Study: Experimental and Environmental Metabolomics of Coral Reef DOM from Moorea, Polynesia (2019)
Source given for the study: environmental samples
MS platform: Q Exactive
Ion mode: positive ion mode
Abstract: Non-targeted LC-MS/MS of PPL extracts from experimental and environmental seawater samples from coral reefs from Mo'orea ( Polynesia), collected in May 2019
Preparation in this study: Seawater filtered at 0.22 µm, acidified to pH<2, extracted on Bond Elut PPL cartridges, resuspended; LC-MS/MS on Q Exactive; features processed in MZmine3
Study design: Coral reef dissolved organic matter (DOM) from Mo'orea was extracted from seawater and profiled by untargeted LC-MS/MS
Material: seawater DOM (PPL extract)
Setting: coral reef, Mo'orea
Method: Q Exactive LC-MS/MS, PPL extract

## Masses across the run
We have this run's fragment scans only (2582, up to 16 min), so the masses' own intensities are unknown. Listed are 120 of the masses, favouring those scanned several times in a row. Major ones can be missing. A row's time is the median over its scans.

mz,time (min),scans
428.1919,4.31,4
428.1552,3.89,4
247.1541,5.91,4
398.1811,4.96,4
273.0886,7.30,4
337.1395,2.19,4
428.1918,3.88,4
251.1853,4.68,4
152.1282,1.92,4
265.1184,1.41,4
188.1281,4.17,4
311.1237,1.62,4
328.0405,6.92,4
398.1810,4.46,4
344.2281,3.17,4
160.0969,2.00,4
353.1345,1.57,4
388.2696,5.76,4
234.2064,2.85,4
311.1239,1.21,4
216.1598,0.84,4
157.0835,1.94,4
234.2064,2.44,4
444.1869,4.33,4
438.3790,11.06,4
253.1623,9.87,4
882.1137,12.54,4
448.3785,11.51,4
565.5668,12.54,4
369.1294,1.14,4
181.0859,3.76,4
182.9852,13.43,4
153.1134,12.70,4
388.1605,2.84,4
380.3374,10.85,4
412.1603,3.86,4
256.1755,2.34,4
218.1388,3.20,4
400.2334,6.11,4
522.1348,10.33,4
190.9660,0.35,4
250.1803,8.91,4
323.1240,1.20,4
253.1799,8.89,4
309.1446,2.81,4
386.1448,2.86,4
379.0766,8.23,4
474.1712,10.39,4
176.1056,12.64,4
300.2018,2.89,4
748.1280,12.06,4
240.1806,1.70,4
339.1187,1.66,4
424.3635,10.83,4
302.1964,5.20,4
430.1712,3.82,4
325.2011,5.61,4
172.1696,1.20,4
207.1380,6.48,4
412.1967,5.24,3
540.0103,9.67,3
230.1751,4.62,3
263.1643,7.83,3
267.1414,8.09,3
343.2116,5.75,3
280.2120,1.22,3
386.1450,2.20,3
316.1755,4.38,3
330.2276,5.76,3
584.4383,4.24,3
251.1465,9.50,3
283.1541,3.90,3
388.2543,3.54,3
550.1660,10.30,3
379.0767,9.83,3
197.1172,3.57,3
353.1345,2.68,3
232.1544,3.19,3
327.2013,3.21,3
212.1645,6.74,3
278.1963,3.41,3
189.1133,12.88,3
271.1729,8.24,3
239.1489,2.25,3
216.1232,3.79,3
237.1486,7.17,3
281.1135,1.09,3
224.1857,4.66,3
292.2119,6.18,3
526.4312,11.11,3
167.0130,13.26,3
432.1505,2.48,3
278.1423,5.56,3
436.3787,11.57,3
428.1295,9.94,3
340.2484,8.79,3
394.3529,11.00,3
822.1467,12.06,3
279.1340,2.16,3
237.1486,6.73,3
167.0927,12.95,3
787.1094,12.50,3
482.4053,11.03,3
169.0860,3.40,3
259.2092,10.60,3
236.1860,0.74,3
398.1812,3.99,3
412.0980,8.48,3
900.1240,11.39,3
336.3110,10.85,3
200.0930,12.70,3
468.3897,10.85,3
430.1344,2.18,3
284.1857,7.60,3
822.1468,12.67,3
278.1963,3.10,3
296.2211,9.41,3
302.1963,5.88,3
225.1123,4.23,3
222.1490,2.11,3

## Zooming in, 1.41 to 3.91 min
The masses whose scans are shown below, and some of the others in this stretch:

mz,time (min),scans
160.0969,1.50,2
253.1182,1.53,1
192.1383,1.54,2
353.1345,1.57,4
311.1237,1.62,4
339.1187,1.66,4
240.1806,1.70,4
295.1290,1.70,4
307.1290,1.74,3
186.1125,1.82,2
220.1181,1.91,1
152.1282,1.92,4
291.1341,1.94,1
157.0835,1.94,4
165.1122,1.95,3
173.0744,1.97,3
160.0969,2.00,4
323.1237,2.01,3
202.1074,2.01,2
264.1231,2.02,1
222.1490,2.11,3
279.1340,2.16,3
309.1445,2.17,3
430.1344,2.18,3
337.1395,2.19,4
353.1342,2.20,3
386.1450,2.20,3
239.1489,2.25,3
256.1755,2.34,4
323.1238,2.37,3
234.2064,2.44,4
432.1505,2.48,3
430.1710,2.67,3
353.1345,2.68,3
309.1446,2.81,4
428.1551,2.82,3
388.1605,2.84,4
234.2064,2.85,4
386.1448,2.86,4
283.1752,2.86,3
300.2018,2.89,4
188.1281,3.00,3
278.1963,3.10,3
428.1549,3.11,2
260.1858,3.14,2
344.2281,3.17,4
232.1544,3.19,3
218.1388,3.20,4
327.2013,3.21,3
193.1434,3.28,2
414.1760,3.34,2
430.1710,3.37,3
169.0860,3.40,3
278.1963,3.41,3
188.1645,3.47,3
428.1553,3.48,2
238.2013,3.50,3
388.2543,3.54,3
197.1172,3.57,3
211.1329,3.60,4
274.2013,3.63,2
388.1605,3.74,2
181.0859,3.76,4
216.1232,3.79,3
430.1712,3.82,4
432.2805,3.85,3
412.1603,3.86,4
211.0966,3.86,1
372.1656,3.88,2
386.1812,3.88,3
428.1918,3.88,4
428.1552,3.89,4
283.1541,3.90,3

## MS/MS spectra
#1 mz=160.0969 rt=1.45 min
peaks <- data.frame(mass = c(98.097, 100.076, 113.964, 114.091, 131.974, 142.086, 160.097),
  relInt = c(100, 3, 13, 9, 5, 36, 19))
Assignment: Likely formula C7H13NO3 ([M+H]+, ion C7H14NO3+).
Peak formulas, by exact mass: m/z 160.097 precursor | m/z 142.086 C7H12NO2+ | m/z 114.091 C6H12NO+ | m/z 98.097 C6H12N+
Possible structures for C7H13NO3 [M+H]+ (probability): 7-amino-3-oxoheptanoic acid, NCCCCC(=O)CC(=O)O: 0.10 | other: 0.90

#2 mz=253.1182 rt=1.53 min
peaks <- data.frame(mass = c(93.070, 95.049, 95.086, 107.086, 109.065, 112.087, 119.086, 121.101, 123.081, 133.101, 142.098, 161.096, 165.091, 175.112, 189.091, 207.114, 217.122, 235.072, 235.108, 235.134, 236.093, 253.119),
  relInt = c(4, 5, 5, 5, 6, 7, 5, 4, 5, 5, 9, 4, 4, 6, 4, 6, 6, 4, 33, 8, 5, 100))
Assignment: Composition C12H17N2O4+; not identified further.
Peak formulas, by exact mass: m/z 253.119 precursor | m/z 236.093 C12H14NO4+ | m/z 235.108 C12H15N2O3+ | m/z 165.091 C10H13O2+ | m/z 161.096 C11H13O+ | m/z 133.101 C10H13+ | m/z 123.081 C8H11O+ | m/z 119.086 C9H11+ | m/z 109.065 C7H9O+ | m/z 107.086 C8H11+ | m/z 95.086 C7H11+ | m/z 95.049 C6H7O+ | m/z 93.070 C7H9+

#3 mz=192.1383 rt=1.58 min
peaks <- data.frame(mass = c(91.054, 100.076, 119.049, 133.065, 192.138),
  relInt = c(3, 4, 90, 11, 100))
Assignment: Composition C12H18NO+; not identified further. Likely class: Benzene and substituted derivatives.
Peak formulas, by exact mass: m/z 192.138 precursor | m/z 133.065 C9H9O+ | m/z 119.049 C8H7O+ | m/z 100.076 C5H10NO+

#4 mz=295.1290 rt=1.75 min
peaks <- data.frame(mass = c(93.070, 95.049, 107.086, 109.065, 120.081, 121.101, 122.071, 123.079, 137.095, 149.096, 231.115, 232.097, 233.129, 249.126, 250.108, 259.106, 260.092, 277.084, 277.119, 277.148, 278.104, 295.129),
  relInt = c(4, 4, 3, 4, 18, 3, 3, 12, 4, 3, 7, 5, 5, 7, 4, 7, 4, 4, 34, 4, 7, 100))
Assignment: Composition C14H19N2O5+; not identified further.
Peak formulas, by exact mass: m/z 295.129 precursor | m/z 277.119 C14H17N2O4+ | m/z 260.092 C14H14NO4+ | m/z 250.108 C13H16NO4+ | m/z 233.129 C13H17N2O2+ | m/z 232.097 C13H14NO3+ | m/z 149.096 C10H13O+ | m/z 137.095 C9H13O+ | m/z 120.081 C8H10N+ | m/z 109.065 C7H9O+ | m/z 107.086 C8H11+ | m/z 95.049 C6H7O+ | m/z 93.070 C7H9+

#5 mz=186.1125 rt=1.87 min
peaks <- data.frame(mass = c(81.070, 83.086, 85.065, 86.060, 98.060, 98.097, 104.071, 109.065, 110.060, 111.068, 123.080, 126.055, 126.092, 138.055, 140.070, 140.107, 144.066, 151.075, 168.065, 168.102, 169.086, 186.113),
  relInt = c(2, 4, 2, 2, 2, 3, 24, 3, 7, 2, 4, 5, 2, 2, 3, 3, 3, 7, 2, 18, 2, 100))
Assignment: Composition C9H16NO3+; not identified further.
Peak formulas, by exact mass: m/z 186.113 precursor | m/z 169.086 C9H13O3+ | m/z 168.102 C9H14NO2+ | m/z 151.075 C9H11O2+ | m/z 144.066 C6H10NO3+ | m/z 140.107 C8H14NO+ | m/z 140.070 C7H10NO2+ | m/z 138.055 C7H8NO2+ | m/z 126.092 C7H12NO+ | m/z 126.055 C6H8NO2+ | m/z 123.080 C8H11O+ | m/z 110.060 C6H8NO+ | m/z 109.065 C7H9O+ | m/z 104.071 C4H10NO2+ | m/z 98.097 C6H12N+ | m/z 98.060 C5H8NO+ | m/z 86.060 C4H8NO+ | m/z 85.065 C5H9O+ | m/z 83.086 C6H11+ | m/z 81.070 C6H9+

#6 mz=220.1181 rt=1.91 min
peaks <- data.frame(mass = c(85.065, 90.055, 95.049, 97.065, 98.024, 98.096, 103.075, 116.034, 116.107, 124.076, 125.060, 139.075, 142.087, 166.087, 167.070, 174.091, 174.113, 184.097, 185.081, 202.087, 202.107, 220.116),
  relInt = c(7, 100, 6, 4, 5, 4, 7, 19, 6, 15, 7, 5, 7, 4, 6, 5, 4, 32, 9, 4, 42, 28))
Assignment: Composition C9H18NO5+; not identified further.
Peak formulas, by exact mass: m/z 220.116 precursor | m/z 202.107 C9H16NO4+ | m/z 185.081 C9H13O4+ | m/z 184.097 C9H14NO3+ | m/z 167.070 C9H11O3+ | m/z 142.087 C7H12NO2+ | m/z 139.075 C8H11O2+ | m/z 125.060 C7H9O2+ | m/z 124.076 C7H10NO+ | m/z 116.107 C6H14NO+ | m/z 116.034 C4H6NO3+ | m/z 103.075 C5H11O2+ | m/z 98.024 C4H4NO2+ | m/z 95.049 C6H7O+ | m/z 90.055 C3H8NO2+ | m/z 85.065 C5H9O+

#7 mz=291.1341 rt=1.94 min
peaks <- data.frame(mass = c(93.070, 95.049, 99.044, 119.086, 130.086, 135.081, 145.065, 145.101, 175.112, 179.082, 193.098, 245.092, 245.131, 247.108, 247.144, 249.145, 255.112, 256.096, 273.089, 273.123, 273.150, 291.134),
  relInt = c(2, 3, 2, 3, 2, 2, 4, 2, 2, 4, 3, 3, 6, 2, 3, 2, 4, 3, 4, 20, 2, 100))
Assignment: Composition C15H19N2O4+; not identified further.
Peak formulas, by exact mass: m/z 291.134 precursor | m/z 273.123 C15H17N2O3+ | m/z 255.112 C15H15N2O2+ | m/z 247.144 C14H19N2O2+ | m/z 247.108 C13H15N2O3+ | m/z 245.092 C13H13N2O3+ | m/z 193.098 C10H13N2O2+ | m/z 179.082 C9H11N2O2+ | m/z 175.112 C12H15O+ | m/z 145.101 C11H13+ | m/z 145.065 C10H9O+ | m/z 135.081 C9H11O+ | m/z 130.086 C6H12NO2+ | m/z 119.086 C9H11+ | m/z 99.044 C5H7O2+ | m/z 95.049 C6H7O+ | m/z 93.070 C7H9+

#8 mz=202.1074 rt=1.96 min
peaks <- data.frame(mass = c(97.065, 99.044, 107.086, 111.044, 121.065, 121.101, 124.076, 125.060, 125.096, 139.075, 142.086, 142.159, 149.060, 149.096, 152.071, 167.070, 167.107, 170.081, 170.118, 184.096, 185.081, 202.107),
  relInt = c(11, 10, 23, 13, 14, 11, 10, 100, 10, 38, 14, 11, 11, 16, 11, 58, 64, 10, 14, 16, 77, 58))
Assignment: Composition C9H16NO4+; not identified further.
Peak formulas, by exact mass: m/z 202.107 precursor | m/z 185.081 C9H13O4+ | m/z 170.081 C8H12NO3+ | m/z 167.070 C9H11O3+ | m/z 152.071 C8H10NO2+ | m/z 149.060 C9H9O2+ | m/z 139.075 C8H11O2+ | m/z 125.096 C8H13O+ | m/z 125.060 C7H9O2+ | m/z 121.065 C8H9O+ | m/z 111.044 C6H7O2+ | m/z 107.086 C8H11+ | m/z 99.044 C5H7O2+ | m/z 97.065 C6H9O+

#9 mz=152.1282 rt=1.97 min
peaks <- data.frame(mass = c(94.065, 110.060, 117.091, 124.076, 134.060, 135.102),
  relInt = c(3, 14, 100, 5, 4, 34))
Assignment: Likely formula C6H14O3 ([M+NH4]+, ion C6H18NO3+).
Peak formulas, by exact mass: m/z 135.102 C6H15O3+ | m/z 117.091 C6H13O2+
Possible structures for C6H14O3 [M+NH4]+ (probability): Trimethylolpropane, CCC(CO)(CO)CO: 0.25 | 1,1'-oxydi-2-propanol, CC(O)COCC(C)O: 0.13 | 3-(3-hydroxypropoxy)propan-1-ol, OCCCOCCCO: 0.03 | other: 0.59

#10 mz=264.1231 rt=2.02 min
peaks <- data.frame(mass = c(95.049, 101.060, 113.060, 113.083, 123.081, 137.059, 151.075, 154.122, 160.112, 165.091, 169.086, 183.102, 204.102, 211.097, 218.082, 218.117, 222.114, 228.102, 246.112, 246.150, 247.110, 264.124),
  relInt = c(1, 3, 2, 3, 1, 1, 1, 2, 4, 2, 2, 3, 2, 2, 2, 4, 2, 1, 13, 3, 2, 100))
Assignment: Composition C14H18NO4+; not identified further.
Peak formulas, by exact mass: m/z 264.124 precursor | m/z 246.112 C14H16NO3+ | m/z 228.102 C14H14NO2+ | m/z 218.117 C13H16NO2+ | m/z 218.082 C12H12NO3+ | m/z 211.097 C11H15O4+ | m/z 204.102 C12H14NO2+ | m/z 183.102 C10H15O3+ | m/z 169.086 C9H13O3+ | m/z 165.091 C10H13O2+ | m/z 160.112 C11H14N+ | m/z 151.075 C9H11O2+ | m/z 137.059 C8H9O2+ | m/z 123.081 C8H11O+ | m/z 113.060 C6H9O2+ | m/z 101.060 C5H9O2+ | m/z 95.049 C6H7O+
Possible structures for C14H17NO4 [M+H]+ (probability): CC=C1C(=O)N2C(C(=O)O)=C3C(OC)CCCC3C12: 0.06 | CCC1(O)CC(=O)OCc2c1cc1n(c2=O)CCC1 (in silico): 0.04 | O=C1OC23CC4OC4C(CN4CCCCC42)C32OC12: 0.03 | other: 0.87

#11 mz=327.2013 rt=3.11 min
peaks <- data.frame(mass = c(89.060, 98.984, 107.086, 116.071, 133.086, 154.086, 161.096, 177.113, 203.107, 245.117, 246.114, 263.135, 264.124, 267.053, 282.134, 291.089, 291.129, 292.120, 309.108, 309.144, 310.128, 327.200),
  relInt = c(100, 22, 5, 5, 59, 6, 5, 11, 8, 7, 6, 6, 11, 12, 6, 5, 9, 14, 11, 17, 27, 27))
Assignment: Tentatively heptaethylene glycol, OCCOCCOCCOCCOCCOCCOCCO (C14H30O8, [M+H]+). Likely class: Organooxygen compounds.
Peak formulas, by exact mass: m/z 327.200 precursor | m/z 177.113 C8H17O4+ | m/z 161.096 C11H13O+ | m/z 133.086 C6H13O3+ | m/z 107.086 C8H11+ | m/z 89.060 C4H9O2+
Possible structures for C14H30O8 [M+H]+ (probability): heptaethylene glycol, OCCOCCOCCOCCOCCOCCOCCO: 0.62 | other: 0.38

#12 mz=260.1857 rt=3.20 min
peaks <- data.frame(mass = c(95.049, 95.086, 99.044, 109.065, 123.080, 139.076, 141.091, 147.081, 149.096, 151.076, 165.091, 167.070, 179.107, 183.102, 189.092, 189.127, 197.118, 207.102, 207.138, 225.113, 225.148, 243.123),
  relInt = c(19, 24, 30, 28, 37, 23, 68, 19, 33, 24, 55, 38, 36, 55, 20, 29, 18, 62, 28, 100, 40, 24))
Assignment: Likely formula C13H22O4 ([M+NH4]+, ion C13H26NO4+).
Peak formulas, by exact mass: m/z 225.148 C13H21O3+ | m/z 207.138 C13H19O2+ | m/z 197.118 C11H17O3+ | m/z 189.127 C13H17O+ | m/z 183.102 C10H15O3+ | m/z 179.107 C11H15O2+ | m/z 165.091 C10H13O2+ | m/z 149.096 C10H13O+ | m/z 147.081 C10H11O+ | m/z 141.091 C8H13O2+ | m/z 139.076 C8H11O2+ | m/z 123.080 C8H11O+ | m/z 109.065 C7H9O+ | m/z 99.044 C5H7O2+ | m/z 95.086 C7H11+ | m/z 95.049 C6H7O+

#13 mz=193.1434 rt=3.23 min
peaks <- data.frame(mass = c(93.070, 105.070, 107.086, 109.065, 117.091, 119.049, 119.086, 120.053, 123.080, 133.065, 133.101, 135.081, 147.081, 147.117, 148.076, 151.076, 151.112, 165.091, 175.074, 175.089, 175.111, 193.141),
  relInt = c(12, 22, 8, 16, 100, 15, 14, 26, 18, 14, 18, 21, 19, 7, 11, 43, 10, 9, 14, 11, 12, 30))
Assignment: Likely formula C9H20O4 ([M+H]+, ion C9H21O4+).

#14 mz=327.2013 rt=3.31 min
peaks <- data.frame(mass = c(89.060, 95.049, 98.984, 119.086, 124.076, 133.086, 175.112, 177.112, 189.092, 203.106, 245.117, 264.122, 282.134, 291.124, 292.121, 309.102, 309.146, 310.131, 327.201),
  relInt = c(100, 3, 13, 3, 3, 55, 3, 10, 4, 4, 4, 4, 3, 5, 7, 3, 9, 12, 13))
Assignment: Tentatively heptaethylene glycol, OCCOCCOCCOCCOCCOCCOCCO or a related isomer (C14H30O8, [M+H]+).
Peak formulas, by exact mass: m/z 327.201 precursor | m/z 177.112 C8H17O4+ | m/z 133.086 C6H13O3+ | m/z 89.060 C4H9O2+
Possible structures for C14H30O8 [M+H]+ (probability): heptaethylene glycol, OCCOCCOCCOCCOCCOCCOCCO: 0.13 | other: 0.87

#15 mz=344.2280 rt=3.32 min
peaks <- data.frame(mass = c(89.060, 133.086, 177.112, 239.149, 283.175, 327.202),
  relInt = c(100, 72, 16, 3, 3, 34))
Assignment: This mass peaks at the same time as that of scan 11, and the two masses fit one molecule, C14H30O8, as [M+H]+ there and [M+NH4]+ here. heptaethylene glycol, OCCOCCOCCOCCOCCOCCOCCO; C14H30O8, [M+NH4]+. No standard was run. Likely class: Organooxygen compounds.
Peak formulas, by exact mass: m/z 327.202 C14H31O8+ | m/z 177.112 C8H17O4+ | m/z 133.086 C6H13O3+ | m/z 89.060 C4H9O2+
Possible structures for C14H30O8 [M+NH4]+ (probability): heptaethylene glycol, OCCOCCOCCOCCOCCOCCOCCO: 0.96 | other: 0.04

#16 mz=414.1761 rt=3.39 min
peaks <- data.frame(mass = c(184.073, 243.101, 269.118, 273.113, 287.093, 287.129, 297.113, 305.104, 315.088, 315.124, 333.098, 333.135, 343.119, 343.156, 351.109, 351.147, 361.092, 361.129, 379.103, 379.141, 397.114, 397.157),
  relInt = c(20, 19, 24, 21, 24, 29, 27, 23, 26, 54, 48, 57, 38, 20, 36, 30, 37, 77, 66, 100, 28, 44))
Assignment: Likely formula C19H24O9 ([M+NH4]+, ion C19H28NO9+).

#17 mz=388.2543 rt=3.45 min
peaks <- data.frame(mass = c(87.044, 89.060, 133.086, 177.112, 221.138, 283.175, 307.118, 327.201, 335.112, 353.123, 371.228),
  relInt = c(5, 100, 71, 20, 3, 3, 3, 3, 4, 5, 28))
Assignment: [M+NH4]+ of C16H34O9, probably Octaethylene glycol, OCCOCCOCCOCCOCCOCCOCCOCCO. Likely class: Organooxygen compounds.
Peak formulas, by exact mass: m/z 371.228 C16H35O9+ | m/z 177.112 C8H17O4+ | m/z 133.086 C6H13O3+ | m/z 89.060 C4H9O2+ | m/z 87.044 C4H7O2+
Possible structures for C16H34O9 [M+NH4]+ (probability): Octaethylene glycol, OCCOCCOCCOCCOCCOCCOCCOCCO: 0.90 | other: 0.10

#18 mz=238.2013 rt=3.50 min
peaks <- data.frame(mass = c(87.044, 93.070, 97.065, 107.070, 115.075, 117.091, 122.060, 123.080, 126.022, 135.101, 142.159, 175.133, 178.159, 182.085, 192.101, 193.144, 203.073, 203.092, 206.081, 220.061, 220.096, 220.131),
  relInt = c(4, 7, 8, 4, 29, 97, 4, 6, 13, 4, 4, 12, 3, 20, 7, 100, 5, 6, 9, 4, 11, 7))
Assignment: Likely formula C11H24O4 ([M+NH4]+, ion C11H28NO4+).
Peak formulas, by exact mass: m/z 193.144 C9H21O4+ | m/z 175.133 C9H19O3+ | m/z 123.080 C8H11O+ | m/z 117.091 C6H13O2+ | m/z 115.075 C6H11O2+ | m/z 97.065 C6H9O+ | m/z 93.070 C7H9+ | m/z 87.044 C4H7O2+

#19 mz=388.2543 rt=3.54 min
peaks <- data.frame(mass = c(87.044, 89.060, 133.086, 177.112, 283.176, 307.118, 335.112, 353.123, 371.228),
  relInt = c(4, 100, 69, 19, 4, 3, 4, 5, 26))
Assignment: [M+NH4]+ of C16H34O9, probably Octaethylene glycol, OCCOCCOCCOCCOCCOCCOCCOCCO. Likely class: Organooxygen compounds.
Peak formulas, by exact mass: m/z 371.228 C16H35O9+ | m/z 177.112 C8H17O4+ | m/z 133.086 C6H13O3+ | m/z 89.060 C4H9O2+ | m/z 87.044 C4H7O2+
Possible structures for C16H34O9 [M+NH4]+ (probability): Octaethylene glycol, OCCOCCOCCOCCOCCOCCOCCOCCO: 0.90 | other: 0.10

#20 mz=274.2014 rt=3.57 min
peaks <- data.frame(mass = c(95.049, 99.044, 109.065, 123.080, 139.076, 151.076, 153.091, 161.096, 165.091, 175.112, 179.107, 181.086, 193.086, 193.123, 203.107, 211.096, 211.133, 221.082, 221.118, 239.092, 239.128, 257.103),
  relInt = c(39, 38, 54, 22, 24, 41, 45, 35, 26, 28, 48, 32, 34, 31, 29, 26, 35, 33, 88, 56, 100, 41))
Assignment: Composition C14H28NO4+; not identified further.

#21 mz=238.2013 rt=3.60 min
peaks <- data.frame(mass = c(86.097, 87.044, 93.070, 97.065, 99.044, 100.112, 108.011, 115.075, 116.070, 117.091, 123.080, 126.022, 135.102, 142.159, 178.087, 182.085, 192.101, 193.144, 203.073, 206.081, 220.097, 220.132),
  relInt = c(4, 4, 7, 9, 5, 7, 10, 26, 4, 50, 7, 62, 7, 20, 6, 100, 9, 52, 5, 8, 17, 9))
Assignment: Ion formula probably C11H28NO4+. A better scan would help confirm this.

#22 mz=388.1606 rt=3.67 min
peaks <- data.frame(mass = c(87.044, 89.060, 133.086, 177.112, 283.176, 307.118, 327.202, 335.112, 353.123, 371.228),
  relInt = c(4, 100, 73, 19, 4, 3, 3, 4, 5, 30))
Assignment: Likely formula C17H22O9 ([M+NH4]+, ion C17H26NO9+).
Peak formulas, by exact mass: m/z 353.123 C17H21O8+ | m/z 177.112 C8H17O4+ | m/z 133.086 C6H13O3+ | m/z 89.060 C4H9O2+ | m/z 87.044 C4H7O2+

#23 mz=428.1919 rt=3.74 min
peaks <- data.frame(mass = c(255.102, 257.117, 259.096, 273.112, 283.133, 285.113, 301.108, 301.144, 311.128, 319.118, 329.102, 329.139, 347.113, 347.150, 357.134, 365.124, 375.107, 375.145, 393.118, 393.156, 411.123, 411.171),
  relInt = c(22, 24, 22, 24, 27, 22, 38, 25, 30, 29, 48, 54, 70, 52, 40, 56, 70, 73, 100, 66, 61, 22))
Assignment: Likely formula C20H26O9 ([M+NH4]+, ion C20H30NO9+).
Peak formulas, by exact mass: m/z 375.145 C20H23O7+ | m/z 365.124 C18H21O8+ | m/z 357.134 C20H21O6+ | m/z 347.113 C18H19O7+ | m/z 329.139 C19H21O5+ | m/z 329.102 C18H17O6+ | m/z 319.118 C17H19O6+ | m/z 311.128 C19H19O4+ | m/z 301.144 C18H21O4+ | m/z 301.108 C17H17O5+ | m/z 285.113 C17H17O4+ | m/z 283.133 C18H19O3+

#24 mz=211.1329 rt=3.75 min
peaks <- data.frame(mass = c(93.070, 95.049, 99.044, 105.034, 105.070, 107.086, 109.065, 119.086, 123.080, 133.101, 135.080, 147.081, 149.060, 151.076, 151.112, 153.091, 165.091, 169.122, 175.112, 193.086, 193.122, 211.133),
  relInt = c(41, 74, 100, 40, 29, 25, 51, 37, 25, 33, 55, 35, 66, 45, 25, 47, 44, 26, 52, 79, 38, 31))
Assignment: Likely formula C12H18O3 ([M+H]+, ion C12H19O3+).
Peak formulas, by exact mass: m/z 211.133 precursor | m/z 193.122 C12H17O2+ | m/z 175.112 C12H15O+ | m/z 169.122 C10H17O2+ | m/z 165.091 C10H13O2+ | m/z 153.091 C9H13O2+ | m/z 151.112 C10H15O+ | m/z 151.076 C9H11O2+ | m/z 149.060 C9H9O2+ | m/z 147.081 C10H11O+ | m/z 135.080 C9H11O+ | m/z 133.101 C10H13+ | m/z 123.080 C8H11O+ | m/z 119.086 C9H11+ | m/z 109.065 C7H9O+ | m/z 107.086 C8H11+ | m/z 105.070 C8H9+ | m/z 105.034 C7H5O+ | m/z 99.044 C5H7O2+ | m/z 95.049 C6H7O+ | m/z 93.070 C7H9+
Possible structures for C12H18O3 [M+H]+ (probability): C=C1OC(C)CC2C1=C(O)CC(O)C2C: 0.06 | other: 0.94

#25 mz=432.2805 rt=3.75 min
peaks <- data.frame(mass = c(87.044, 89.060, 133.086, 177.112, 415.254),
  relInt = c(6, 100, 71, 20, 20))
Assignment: [M+NH4]+ of C18H38O10, probably Nonaethylene glycol, OCCOCCOCCOCCOCCOCCOCCOCCOCCO. Likely class: Organooxygen compounds.
Peak formulas, by exact mass: m/z 415.254 C18H39O10+ | m/z 177.112 C8H17O4+ | m/z 133.086 C6H13O3+ | m/z 89.060 C4H9O2+ | m/z 87.044 C4H7O2+
Possible structures for C18H38O10 [M+NH4]+ (probability): Nonaethylene glycol, OCCOCCOCCOCCOCCOCCOCCOCCOCCO: 0.88 | other: 0.12

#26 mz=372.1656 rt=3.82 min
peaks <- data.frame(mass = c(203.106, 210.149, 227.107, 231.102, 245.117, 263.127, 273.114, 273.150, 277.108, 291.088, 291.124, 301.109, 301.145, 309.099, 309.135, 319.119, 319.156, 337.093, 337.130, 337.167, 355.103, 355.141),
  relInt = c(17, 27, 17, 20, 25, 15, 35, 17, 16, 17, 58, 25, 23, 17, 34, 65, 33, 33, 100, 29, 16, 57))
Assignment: Composition C17H26NO8+; not identified further. A better scan would help confirm this.

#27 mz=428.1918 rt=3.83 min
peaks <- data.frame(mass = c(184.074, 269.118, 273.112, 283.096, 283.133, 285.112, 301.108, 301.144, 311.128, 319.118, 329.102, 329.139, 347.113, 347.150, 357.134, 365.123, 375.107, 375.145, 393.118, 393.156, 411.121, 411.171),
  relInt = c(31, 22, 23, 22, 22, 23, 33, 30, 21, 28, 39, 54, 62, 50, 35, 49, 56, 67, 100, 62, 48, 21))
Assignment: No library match. No formula scored well. Mass differences fit H2O + NH3 to 393.156.

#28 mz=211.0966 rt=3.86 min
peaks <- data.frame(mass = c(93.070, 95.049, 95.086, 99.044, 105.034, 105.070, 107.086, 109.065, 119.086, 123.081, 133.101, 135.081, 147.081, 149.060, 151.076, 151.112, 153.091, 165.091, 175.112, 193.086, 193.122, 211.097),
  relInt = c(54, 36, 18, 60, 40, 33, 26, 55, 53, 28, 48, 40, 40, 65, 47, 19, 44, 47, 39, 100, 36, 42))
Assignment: Tentatively 2-(2-Hydroxyethoxy)ethyl benzoate, O=C(OCCOCCO)c1ccccc1 or a related isomer (C11H14O4, [M+H]+). Likely class: Benzene and substituted derivatives.
Peak formulas, by exact mass: m/z 211.097 precursor | m/z 193.086 C11H13O3+ | m/z 165.091 C10H13O2+ | m/z 153.091 C9H13O2+ | m/z 151.076 C9H11O2+ | m/z 149.060 C9H9O2+ | m/z 147.081 C10H11O+ | m/z 135.081 C9H11O+ | m/z 133.101 C10H13+ | m/z 123.081 C8H11O+ | m/z 119.086 C9H11+ | m/z 109.065 C7H9O+ | m/z 107.086 C8H11+ | m/z 105.070 C8H9+ | m/z 105.034 C7H5O+ | m/z 99.044 C5H7O2+ | m/z 95.086 C7H11+ | m/z 95.049 C6H7O+ | m/z 93.070 C7H9+
Possible structures for C11H14O4 [M+H]+ (probability): 2-(2-Hydroxyethoxy)ethyl benzoate, O=C(OCCOCCO)c1ccccc1: 0.33 | other: 0.67

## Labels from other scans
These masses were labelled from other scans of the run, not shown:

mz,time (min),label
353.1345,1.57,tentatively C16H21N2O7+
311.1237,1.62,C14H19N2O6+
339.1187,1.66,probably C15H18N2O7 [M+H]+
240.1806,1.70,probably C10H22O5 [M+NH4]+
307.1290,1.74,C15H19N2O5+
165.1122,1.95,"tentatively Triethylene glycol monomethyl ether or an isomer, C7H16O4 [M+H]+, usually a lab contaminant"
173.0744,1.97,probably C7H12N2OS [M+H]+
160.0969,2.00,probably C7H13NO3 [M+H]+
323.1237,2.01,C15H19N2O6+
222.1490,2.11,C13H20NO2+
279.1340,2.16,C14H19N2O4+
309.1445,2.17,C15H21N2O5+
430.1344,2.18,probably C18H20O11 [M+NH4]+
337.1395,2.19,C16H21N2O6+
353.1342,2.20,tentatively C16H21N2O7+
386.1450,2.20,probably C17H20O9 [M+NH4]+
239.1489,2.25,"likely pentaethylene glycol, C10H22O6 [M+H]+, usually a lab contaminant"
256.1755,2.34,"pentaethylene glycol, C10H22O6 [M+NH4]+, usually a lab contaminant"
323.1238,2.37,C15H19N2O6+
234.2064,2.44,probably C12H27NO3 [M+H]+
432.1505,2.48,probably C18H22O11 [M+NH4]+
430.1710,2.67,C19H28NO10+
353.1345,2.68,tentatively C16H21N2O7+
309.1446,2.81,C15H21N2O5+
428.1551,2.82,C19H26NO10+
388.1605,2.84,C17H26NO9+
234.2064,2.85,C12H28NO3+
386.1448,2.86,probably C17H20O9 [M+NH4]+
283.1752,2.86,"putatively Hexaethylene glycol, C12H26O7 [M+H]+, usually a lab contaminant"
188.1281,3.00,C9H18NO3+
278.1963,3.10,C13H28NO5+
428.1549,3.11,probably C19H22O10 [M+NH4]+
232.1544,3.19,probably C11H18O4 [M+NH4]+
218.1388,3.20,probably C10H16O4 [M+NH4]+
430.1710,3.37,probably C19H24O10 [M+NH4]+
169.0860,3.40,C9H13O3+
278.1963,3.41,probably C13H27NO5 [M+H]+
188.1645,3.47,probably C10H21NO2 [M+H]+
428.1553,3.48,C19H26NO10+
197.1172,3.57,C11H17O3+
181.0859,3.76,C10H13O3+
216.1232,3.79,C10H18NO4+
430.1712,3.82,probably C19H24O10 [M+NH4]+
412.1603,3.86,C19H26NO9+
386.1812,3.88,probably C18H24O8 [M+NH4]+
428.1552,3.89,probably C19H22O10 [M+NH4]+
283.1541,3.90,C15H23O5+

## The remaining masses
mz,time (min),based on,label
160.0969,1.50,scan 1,probably C7H13NO3 [M+H]+
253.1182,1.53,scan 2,C12H17N2O4+
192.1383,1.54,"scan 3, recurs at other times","C12H18NO+ (perhaps background, or a peak's tail)"
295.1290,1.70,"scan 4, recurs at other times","C14H19N2O5+ (perhaps background, or a peak's tail)"
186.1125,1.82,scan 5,C9H16NO3+
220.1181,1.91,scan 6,C9H18NO5+
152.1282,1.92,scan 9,probably C6H14O3 [M+NH4]+
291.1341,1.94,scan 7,C15H19N2O4+
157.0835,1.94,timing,probably [M+Na]+ of the molecule that gives 152.1282 (C6H14O3)
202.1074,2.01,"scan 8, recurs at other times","C9H16NO4+ (perhaps background, or a peak's tail)"
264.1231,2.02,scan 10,C14H18NO4+
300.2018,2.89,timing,"probably [M+NH4]+ of the molecule that gives 283.1752 (putatively Hexaethylene glycol), usually a lab contaminant"
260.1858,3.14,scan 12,probably C13H22O4 [M+NH4]+
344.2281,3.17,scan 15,"heptaethylene glycol, C14H30O8 [M+NH4]+, usually a lab contaminant"
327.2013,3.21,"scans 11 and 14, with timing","probably [M+H]+ of the molecule that gives 344.2281 (heptaethylene glycol), usually a lab contaminant"
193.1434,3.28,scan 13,probably C9H20O4 [M+H]+
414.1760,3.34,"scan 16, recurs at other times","probably C19H24O9 [M+NH4]+ (perhaps background, or a peak's tail)"
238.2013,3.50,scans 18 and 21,probably C11H24O4 [M+NH4]+
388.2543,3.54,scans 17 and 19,"likely Octaethylene glycol, C16H34O9 [M+NH4]+, usually a lab contaminant"
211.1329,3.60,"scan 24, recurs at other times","probably C12H18O3 [M+H]+ (perhaps background, or a peak's tail)"
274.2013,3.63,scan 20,probably C14H28NO4+
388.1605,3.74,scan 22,probably C17H22O9 [M+NH4]+
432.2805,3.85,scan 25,"likely Nonaethylene glycol, C18H38O10 [M+NH4]+, usually a lab contaminant"
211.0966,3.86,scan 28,"tentatively 2-(2-Hydroxyethoxy)ethyl benzoate or an isomer, C11H14O4 [M+H]+, usually a lab contaminant"
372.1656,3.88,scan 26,probably C17H26NO8+
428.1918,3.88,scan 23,probably C20H26O9 [M+NH4]+

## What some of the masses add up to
- At 1.92 min, 2 masses probably come from one molecule, C6H14O3: 152.1282 [M+NH4]+ and 157.0835 [M+Na]+.
- At 2.86 min, 2 masses probably come from one molecule, putatively Hexaethylene glycol (C12H26O7), usually a lab contaminant: 283.1752 [M+H]+ and 300.2018 [M+NH4]+.
- At 3.17 min, 2 masses probably come from one molecule, heptaethylene glycol (C14H30O8), usually a lab contaminant: 344.2281 [M+NH4]+ and 327.2013 [M+H]+.